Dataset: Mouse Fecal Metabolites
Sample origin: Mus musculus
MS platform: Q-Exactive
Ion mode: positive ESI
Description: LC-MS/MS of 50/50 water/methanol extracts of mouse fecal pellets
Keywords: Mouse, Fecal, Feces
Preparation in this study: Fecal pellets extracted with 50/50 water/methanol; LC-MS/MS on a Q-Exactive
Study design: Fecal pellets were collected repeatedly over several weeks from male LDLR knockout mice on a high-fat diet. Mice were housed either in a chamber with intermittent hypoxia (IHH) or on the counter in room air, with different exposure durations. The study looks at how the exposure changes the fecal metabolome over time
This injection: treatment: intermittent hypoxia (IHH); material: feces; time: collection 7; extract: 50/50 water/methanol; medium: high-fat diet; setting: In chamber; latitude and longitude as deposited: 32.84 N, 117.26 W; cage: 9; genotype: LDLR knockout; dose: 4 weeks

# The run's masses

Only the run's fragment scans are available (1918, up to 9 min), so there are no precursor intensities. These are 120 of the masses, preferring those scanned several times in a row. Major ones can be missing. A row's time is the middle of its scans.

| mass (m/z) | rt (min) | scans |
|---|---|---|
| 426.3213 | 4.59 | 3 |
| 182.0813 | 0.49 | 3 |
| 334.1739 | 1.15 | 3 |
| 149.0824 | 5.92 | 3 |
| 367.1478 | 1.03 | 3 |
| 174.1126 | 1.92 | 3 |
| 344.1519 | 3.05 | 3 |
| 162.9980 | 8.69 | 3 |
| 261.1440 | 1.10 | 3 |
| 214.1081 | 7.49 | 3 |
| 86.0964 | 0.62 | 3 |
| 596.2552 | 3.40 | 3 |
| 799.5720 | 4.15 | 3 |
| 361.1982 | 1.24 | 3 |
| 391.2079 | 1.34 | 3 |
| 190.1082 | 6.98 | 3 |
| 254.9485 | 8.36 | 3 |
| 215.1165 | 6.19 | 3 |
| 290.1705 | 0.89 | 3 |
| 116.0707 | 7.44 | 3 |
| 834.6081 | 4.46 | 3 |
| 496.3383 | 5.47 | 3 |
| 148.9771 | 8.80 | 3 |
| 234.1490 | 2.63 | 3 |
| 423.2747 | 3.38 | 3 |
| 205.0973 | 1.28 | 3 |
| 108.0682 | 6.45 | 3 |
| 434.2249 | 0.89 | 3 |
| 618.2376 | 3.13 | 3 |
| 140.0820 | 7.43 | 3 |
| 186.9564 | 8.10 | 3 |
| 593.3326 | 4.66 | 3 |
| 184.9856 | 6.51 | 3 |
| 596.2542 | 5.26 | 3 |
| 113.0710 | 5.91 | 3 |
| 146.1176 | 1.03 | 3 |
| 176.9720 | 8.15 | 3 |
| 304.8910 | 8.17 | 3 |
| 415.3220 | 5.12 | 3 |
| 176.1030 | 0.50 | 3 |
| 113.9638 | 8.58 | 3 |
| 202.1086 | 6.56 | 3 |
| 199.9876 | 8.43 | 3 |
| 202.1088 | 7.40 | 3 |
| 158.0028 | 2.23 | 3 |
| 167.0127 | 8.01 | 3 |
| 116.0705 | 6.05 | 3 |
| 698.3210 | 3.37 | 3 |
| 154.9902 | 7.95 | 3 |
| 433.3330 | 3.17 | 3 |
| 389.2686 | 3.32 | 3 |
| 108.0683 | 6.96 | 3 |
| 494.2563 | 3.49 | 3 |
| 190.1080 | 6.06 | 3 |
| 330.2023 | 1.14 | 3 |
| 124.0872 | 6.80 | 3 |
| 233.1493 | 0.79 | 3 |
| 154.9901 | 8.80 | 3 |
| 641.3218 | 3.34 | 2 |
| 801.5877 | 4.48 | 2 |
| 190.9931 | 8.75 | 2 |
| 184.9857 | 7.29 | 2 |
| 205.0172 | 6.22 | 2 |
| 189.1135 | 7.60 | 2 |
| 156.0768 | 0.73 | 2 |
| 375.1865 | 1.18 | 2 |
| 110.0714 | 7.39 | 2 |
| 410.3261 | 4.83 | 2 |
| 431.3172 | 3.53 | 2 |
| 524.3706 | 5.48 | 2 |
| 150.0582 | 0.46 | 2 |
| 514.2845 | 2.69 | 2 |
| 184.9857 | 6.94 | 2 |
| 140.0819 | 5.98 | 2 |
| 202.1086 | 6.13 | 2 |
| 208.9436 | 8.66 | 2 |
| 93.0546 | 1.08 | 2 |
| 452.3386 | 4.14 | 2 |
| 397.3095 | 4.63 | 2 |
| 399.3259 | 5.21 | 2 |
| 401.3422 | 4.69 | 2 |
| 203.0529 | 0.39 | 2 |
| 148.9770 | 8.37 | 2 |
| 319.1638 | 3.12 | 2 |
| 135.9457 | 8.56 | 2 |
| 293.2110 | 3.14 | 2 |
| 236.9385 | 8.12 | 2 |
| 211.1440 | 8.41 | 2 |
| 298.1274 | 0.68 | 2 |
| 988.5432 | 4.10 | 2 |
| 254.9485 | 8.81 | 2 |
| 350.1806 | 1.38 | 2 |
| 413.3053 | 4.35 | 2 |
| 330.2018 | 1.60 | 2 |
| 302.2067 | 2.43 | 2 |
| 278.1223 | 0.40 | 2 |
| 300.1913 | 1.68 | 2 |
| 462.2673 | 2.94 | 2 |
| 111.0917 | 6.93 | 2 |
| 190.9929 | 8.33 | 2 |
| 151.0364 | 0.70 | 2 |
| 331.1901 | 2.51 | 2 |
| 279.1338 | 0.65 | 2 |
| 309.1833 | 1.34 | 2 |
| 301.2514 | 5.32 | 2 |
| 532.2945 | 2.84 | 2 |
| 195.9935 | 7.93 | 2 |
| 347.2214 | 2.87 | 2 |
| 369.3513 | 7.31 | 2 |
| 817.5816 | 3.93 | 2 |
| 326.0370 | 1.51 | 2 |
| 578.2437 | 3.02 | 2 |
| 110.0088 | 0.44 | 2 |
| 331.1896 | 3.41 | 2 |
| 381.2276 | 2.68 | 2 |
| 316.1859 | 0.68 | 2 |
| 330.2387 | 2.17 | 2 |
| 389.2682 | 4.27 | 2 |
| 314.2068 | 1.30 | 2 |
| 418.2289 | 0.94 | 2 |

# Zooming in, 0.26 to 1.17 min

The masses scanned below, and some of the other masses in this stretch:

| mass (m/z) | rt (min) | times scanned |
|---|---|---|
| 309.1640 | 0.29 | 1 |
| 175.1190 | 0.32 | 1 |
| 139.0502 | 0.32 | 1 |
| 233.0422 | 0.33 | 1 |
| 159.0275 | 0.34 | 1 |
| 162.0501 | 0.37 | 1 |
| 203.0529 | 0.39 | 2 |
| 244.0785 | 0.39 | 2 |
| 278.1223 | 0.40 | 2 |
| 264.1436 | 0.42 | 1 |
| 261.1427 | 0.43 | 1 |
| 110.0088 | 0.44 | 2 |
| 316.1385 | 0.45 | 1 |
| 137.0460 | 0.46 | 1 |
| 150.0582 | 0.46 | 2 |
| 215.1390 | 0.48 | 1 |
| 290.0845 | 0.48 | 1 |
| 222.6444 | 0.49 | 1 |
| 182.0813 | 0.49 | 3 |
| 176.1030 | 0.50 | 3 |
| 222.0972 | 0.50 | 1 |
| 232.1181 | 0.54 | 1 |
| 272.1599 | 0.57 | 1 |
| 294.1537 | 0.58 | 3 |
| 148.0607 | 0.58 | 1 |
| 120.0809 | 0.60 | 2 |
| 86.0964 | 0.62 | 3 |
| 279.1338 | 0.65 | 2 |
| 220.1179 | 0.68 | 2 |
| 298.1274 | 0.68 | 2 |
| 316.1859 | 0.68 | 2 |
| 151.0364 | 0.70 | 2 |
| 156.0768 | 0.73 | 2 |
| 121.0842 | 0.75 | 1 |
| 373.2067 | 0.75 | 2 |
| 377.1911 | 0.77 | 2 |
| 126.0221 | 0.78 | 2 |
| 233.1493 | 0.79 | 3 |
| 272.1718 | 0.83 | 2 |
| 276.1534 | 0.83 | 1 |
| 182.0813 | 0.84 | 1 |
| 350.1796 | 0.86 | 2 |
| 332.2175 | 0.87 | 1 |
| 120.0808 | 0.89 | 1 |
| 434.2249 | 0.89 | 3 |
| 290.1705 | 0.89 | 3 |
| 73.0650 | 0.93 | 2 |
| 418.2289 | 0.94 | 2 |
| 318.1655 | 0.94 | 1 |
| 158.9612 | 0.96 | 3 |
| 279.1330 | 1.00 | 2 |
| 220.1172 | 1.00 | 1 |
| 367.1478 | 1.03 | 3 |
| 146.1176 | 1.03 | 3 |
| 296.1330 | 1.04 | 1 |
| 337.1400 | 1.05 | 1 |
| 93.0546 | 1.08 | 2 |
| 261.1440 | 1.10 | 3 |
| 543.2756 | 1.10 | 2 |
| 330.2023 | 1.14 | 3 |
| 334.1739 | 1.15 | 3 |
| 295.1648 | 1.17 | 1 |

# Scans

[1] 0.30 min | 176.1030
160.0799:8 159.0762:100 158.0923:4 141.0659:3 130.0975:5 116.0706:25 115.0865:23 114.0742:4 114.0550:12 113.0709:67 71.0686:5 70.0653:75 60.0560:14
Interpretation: Fragments: 159.0762 C6H11N2O3+, 116.0706 C5H10NO2+, 113.0709 C5H9N2O+, 70.0653 C4H8N+. C6H13N3O3, seen as [M+H]+. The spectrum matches Citrulline, O=C(O)C(N)CCCNC(N)=O (MSI level 2). Compound class: Organic acids and derivatives > Carboxylic acids and derivatives.

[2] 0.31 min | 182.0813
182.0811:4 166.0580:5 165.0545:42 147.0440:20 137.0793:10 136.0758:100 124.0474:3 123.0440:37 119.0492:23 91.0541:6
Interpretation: Level 2: Tyrosine | C9H11NO3 | [M+H]+ | NC(Cc1ccc(O)cc1)C(=O)O. (Carboxylic acids and derivatives)

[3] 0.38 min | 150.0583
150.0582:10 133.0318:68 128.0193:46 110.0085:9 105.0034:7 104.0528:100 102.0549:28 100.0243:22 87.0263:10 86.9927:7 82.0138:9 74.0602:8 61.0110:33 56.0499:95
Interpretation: Neutral losses: H3N (ammonia) to 133.0318, CH2O2 (formic acid (or H2O + CO)) to 104.0528. C5H11NO2S, [M+H]+: Methionine or an isomer (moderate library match). C(CC(N)C(=O)O)SC. Class: Organic acids and derivatives > Carboxylic acids and derivatives.

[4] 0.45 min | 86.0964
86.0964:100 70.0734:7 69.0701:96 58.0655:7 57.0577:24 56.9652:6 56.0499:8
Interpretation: Fragments: 69.0701 C5H9+, 58.0655 C3H8N+, 56.0499 C3H6N+. Ion formula C5H12N+; adduct and structure open. (p = 1.00)

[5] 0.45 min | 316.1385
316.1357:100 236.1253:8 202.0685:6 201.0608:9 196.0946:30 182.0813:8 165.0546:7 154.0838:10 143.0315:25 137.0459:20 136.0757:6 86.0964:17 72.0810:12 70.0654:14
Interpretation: Mass differences fit C6H12O6 to 136.0757. Tentatively CC(C)CC(NC(C=O)C(O)C(O)C(O)CO)C(=O)O or a related isomer (C12H23NO7, [M+Na]+). (p = 0.68).
Structure candidates for C12H23NO7 [M+Na]+, most likely first: 32% CC(C)CC(NC(C=O)C(O)C(O)C(O)CO)C(=O)O; 6% CCC(C)C(NC(C=O)C(O)C(O)C(O)CO)C(=O)O (in silico); 62% not listed

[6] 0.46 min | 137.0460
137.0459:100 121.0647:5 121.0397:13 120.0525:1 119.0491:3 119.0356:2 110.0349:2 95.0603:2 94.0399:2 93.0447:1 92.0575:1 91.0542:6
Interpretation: Mass differences fit H2O to 119.0356, HCN to 110.0349, HNCO to 94.0399. Fragments: 119.0356 C5H3N4+, 110.0349 C4H4N3O+, 94.0399 C4H4N3+. C5H5N4O+; most likely C5H4N4O as [M+H]+. No structure assigned.

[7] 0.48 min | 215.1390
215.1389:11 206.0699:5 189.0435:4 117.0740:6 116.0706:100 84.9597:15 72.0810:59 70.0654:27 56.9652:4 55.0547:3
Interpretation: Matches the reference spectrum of Valylproline. Formula C10H18N2O3, ion [M+H]+, structure CC(C)C(N)C(=O)N1CCCC1C(=O)O. Belongs to Carboxylic acids and derivatives.

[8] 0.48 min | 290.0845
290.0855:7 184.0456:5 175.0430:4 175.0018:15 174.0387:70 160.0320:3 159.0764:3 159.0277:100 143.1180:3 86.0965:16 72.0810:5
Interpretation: Fragment formulas: 174.0387 C5H5N5NaO+, 159.0277 C5H4N4NaO+, 72.0810 C4H10N+. C10H13N5NaO4+; most likely C10H13N5O4 as [M+Na]+. No structure assigned. (p = 0.94) Likely class: Purine nucleosides.

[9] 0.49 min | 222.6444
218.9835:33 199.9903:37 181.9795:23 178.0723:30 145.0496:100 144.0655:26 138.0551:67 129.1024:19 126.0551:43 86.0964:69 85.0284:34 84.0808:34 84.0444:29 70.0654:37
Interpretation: No annotation.

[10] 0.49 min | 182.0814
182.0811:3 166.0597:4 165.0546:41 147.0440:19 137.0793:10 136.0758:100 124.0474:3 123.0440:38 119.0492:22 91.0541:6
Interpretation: Neutral losses: H3N (ammonia) to 165.0546, CH2O2 (formic acid (or H2O + CO)) to 136.0758. Diagnostic: 136.0758 tyrosine immonium. Tyrosine, C9H11NO3, [M+H]+, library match (level 2). SMILES NC(Cc1ccc(O)cc1)C(=O)O. Compound class: Organic acids and derivatives > Carboxylic acids and derivatives.

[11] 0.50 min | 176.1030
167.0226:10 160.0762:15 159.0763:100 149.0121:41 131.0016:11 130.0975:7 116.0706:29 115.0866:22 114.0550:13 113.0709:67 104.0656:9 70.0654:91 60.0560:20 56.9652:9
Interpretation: C6H13N3O3, [M+H]+: Citrulline or an isomer (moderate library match). NC(=O)NCCCC(N)C(=O)O. Class: Carboxylic acids and derivatives.

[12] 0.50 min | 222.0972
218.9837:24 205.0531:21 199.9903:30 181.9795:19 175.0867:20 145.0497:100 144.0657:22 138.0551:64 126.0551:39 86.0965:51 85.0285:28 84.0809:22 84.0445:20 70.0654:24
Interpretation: C8H16NO6+; most likely C8H15NO6 as [M+H]+. No structure assigned. (p = 0.97) Likely class: Organooxygen compounds.

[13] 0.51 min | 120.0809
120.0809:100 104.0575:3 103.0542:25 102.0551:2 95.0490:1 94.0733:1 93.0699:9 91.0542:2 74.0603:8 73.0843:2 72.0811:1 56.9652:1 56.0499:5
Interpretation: Fragment formulas: 103.0542 C8H7+, 93.0699 C7H9+, 91.0542 C7H7+, 56.0499 C3H6N+. Ion formula C8H10N+; adduct and structure open. (p = 1.00)

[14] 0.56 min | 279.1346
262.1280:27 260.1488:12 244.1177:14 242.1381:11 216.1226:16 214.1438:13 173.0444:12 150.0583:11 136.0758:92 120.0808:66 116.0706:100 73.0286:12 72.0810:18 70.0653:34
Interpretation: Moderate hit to tyrosyl-proline, NC(Cc1ccc(O)cc1)C(=O)N1CCCC1C(=O)O; C14H18N2O4 as [M+H]+. The formula is firmer than the structure. (Organic acids and derivatives / Carboxylic acids and derivatives)

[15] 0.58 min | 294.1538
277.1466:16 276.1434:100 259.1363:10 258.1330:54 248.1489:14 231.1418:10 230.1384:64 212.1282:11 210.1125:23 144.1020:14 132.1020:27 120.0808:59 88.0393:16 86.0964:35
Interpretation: C12H24NO7+; most likely C12H23NO7 as [M+H]+. No structure assigned. (p = 0.94). Likely class: Carboxylic acids and derivatives.
Structure candidates for C12H23NO7 [M+H]+, most likely first: 7% CC(C)CC(NC(C=O)C(O)C(O)C(O)CO)C(=O)O; 6% CC(C)CC(NCC(=O)C(O)C(O)C(O)CO)C(=O)O; 87% not listed

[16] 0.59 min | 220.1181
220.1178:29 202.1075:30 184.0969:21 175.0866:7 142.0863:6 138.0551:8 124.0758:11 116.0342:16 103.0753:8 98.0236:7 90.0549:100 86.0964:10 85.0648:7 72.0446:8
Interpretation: Peaks explained: 202.1075 C9H16NO4+, 184.0969 C9H14NO3+, 116.0342 C4H6NO3+, 90.0549 C3H8NO2+. [M+H]+, C9H17NO5, CC(C)(CO)C(O)C(=O)NCCC(=O)O, pantothenic acid [level 2]. Class: Organooxygen compounds.

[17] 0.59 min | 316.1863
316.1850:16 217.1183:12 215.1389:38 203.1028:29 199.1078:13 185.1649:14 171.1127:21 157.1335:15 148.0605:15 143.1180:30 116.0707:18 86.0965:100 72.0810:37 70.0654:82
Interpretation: C14H26N3O5+; most likely C14H25N3O5 as [M+H]+. No structure assigned. (p = 0.96)

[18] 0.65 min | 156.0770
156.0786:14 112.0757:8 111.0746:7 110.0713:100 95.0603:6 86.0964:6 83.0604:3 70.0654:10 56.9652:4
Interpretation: Ion formula C6H10N3O2+; adduct and structure open. (p = 1.00) Likely class: Carboxylic acids and derivatives. May be an in-source fragment.

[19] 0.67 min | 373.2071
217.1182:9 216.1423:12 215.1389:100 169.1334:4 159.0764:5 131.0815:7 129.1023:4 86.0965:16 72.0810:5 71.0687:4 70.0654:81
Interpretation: C16H29N4O6+; most likely C16H28N4O6 as [M+H]+. No structure assigned. (p = 1.00). Likely class: Polypeptides.
Structure candidates for C16H28N4O6 [M+H]+, most likely first: 6% CC(NC(=O)C(N)CO)C(=O)N1CCCC1C(=O)NC(C(=O)O)C(C)C (in silico); 6% CC(N)C(=O)NC(CO)C(=O)N1CCCC1C(=O)NC(C(=O)O)C(C)C (in silico); 88% not listed

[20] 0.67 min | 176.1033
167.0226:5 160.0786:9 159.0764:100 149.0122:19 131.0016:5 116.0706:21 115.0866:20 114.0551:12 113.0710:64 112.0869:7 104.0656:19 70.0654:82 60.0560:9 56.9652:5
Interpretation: Neutral formula C6H13N3O3 ([M+H]+); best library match Citrulline, SMILES C(CNC(N)=O)CC(N)C(=O)O. Class: Carboxylic acids and derivatives.

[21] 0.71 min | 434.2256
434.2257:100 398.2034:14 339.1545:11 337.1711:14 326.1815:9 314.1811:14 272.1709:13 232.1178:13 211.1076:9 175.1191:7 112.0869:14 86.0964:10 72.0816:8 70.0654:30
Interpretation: Assigned ions: 398.2034 C17H28N5O6+, 70.0654 C4H8N+. C17H32N5O8+; most likely C17H31N5O8 as [M+H]+. No structure assigned. (p = 0.97) Likely class: Carboxylic acids and derivatives.

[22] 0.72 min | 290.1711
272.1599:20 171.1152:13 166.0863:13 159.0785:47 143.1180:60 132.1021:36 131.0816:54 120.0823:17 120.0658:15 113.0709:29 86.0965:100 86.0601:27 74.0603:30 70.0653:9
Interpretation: C12H24N3O5+; most likely C12H23N3O5 as [M+H]+. No structure assigned. (p = 0.99)

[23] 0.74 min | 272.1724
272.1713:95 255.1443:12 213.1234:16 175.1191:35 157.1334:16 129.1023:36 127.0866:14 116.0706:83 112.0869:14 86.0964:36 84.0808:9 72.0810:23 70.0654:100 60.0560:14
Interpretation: Ion formula C11H22N5O3+; adduct and structure open. (p = 1.00) Likely class: Carboxylic acids and derivatives.

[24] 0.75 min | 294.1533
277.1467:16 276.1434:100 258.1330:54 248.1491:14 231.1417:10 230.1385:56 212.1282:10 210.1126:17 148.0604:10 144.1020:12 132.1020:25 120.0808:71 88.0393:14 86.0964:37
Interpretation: C11H21N5NaO3+; most likely C11H21N5O3 as [M+Na]+. No structure assigned. (p = 0.91) Likely class: Carboxylic acids and derivatives. Another ion of the same compound would help confirm this.

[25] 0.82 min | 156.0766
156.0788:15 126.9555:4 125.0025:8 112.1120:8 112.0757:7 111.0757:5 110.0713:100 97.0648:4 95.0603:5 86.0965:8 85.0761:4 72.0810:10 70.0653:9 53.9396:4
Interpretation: Peaks explained: 110.0713 C5H8N3+, 95.0603 C5H7N2+, 72.0810 C4H10N+, 70.0653 C4H8N+. C6H10N3O2+; most likely C6H9N3O2 as [M+H]+. No structure assigned. (p = 0.90).
Structure candidates for C6H9N3O2 [M+H]+, most likely first: 38% histidine, NC(Cc1c[nH]cn1)C(=O)O; 4% Cc1ncc(N)n1CC(=O)O (in silico); 58% not listed

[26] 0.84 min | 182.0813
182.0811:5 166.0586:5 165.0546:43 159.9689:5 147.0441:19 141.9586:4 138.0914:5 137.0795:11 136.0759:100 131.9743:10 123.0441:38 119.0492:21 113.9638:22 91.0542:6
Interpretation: Fragment formulas: 165.0546 C9H9O3+, 136.0759 C8H10NO+, 123.0441 C7H7O2+. Level 3: C9H11NO3 | [M+H]+ | Tyrosine or isomer | NC(Cc1ccc(O)cc1)C(=O)O. Belongs to Organic acids and derivatives / Carboxylic acids and derivatives.

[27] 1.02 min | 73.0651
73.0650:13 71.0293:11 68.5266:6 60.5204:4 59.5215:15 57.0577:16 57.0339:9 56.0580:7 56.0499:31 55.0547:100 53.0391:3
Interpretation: Mass differences fit H2O to 55.0547. C4H9O+; most likely C4H8O as [M+H]+. No structure assigned. (p = 0.99). Likely class: Organooxygen compounds.
Structure candidates for C4H8O [M+H]+, most likely first: 39% 2-methylpropanal, CC(C)C=O; 11% Butanone, CCC(C)=O; 50% not listed

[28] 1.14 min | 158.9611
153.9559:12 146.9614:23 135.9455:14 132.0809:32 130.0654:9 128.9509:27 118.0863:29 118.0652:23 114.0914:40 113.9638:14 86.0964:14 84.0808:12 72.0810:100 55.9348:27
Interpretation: Likely iron adduct ion: FeC3H5NO3+. (p = 0.97)

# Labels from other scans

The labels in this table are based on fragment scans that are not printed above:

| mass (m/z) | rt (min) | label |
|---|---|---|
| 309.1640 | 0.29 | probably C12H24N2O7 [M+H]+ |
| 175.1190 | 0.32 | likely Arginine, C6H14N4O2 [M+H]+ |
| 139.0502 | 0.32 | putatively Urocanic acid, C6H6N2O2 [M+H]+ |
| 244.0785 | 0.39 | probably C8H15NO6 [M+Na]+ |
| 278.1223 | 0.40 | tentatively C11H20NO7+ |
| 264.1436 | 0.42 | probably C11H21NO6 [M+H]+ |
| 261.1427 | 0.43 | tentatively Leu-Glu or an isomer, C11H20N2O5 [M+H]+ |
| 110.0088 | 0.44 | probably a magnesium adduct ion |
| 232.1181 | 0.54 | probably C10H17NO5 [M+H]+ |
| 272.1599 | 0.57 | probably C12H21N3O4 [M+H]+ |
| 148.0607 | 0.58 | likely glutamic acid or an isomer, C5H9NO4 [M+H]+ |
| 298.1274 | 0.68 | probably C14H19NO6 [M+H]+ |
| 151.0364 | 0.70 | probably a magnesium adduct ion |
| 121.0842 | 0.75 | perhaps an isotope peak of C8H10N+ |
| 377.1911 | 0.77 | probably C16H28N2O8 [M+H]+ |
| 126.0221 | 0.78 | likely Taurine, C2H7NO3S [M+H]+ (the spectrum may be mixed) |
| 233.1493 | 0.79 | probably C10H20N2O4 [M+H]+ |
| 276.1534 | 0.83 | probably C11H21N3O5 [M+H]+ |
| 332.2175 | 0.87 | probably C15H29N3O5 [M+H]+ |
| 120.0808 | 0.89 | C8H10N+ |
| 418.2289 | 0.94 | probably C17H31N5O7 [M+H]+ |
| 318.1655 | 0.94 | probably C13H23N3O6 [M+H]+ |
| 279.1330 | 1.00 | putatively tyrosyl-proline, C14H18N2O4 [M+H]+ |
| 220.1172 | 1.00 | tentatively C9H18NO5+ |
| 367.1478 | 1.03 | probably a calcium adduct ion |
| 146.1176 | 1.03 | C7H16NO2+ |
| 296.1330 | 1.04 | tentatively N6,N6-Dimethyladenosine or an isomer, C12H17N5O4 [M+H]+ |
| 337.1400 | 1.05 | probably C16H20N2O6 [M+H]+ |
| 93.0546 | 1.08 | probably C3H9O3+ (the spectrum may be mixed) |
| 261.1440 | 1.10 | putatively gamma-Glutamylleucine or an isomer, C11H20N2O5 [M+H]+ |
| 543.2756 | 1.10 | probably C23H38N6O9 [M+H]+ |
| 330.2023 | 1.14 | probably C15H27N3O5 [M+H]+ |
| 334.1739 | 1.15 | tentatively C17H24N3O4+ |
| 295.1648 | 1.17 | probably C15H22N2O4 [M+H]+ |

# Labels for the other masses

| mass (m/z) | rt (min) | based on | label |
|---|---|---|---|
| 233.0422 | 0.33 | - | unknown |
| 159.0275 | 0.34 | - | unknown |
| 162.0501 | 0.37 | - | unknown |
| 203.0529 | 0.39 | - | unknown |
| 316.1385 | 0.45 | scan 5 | tentatively CC(C)CC(NC(C=O)C(O)C(O)C(O)CO)C(=O)O or an isomer, C12H23NO7 [M+Na]+ |
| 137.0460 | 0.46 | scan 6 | probably C5H4N4O [M+H]+ |
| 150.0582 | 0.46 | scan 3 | tentatively Methionine or an isomer, C5H11NO2S [M+H]+ |
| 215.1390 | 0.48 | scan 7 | putatively Valylproline, C10H18N2O3 [M+H]+ |
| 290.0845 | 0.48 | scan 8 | probably C10H13N5O4 [M+Na]+ |
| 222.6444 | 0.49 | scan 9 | unknown |
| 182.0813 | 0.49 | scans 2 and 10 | putatively Tyrosine, C9H11NO3 [M+H]+ |
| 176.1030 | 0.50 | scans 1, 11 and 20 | putatively Citrulline, C6H13N3O3 [M+H]+ |
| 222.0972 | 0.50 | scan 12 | probably C8H15NO6 [M+H]+ |
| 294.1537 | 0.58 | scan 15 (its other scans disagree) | probably C12H23NO7 [M+H]+ |
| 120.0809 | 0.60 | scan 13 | C8H10N+ |
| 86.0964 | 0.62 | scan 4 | C5H12N+ |
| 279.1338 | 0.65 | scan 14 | tentatively tyrosyl-proline or an isomer, C14H18N2O4 [M+H]+ |
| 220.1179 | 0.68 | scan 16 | putatively pantothenic acid, C9H17NO5 [M+H]+ |
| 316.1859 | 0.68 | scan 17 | probably C14H25N3O5 [M+H]+ |
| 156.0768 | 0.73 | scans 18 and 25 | probably C6H9N3O2 [M+H]+ |
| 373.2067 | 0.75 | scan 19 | probably C16H28N4O6 [M+H]+ |
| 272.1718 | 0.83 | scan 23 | C11H22N5O3+ |
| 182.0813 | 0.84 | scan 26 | tentatively Tyrosine or an isomer, C9H11NO3 [M+H]+ |
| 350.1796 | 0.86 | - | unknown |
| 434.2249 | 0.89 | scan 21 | probably C17H31N5O8 [M+H]+ |
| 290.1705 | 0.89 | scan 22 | probably C12H23N3O5 [M+H]+ |
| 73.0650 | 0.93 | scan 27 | probably C4H8O [M+H]+ |
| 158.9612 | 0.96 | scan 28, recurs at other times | probably an iron adduct ion (perhaps background, or a peak's tail) |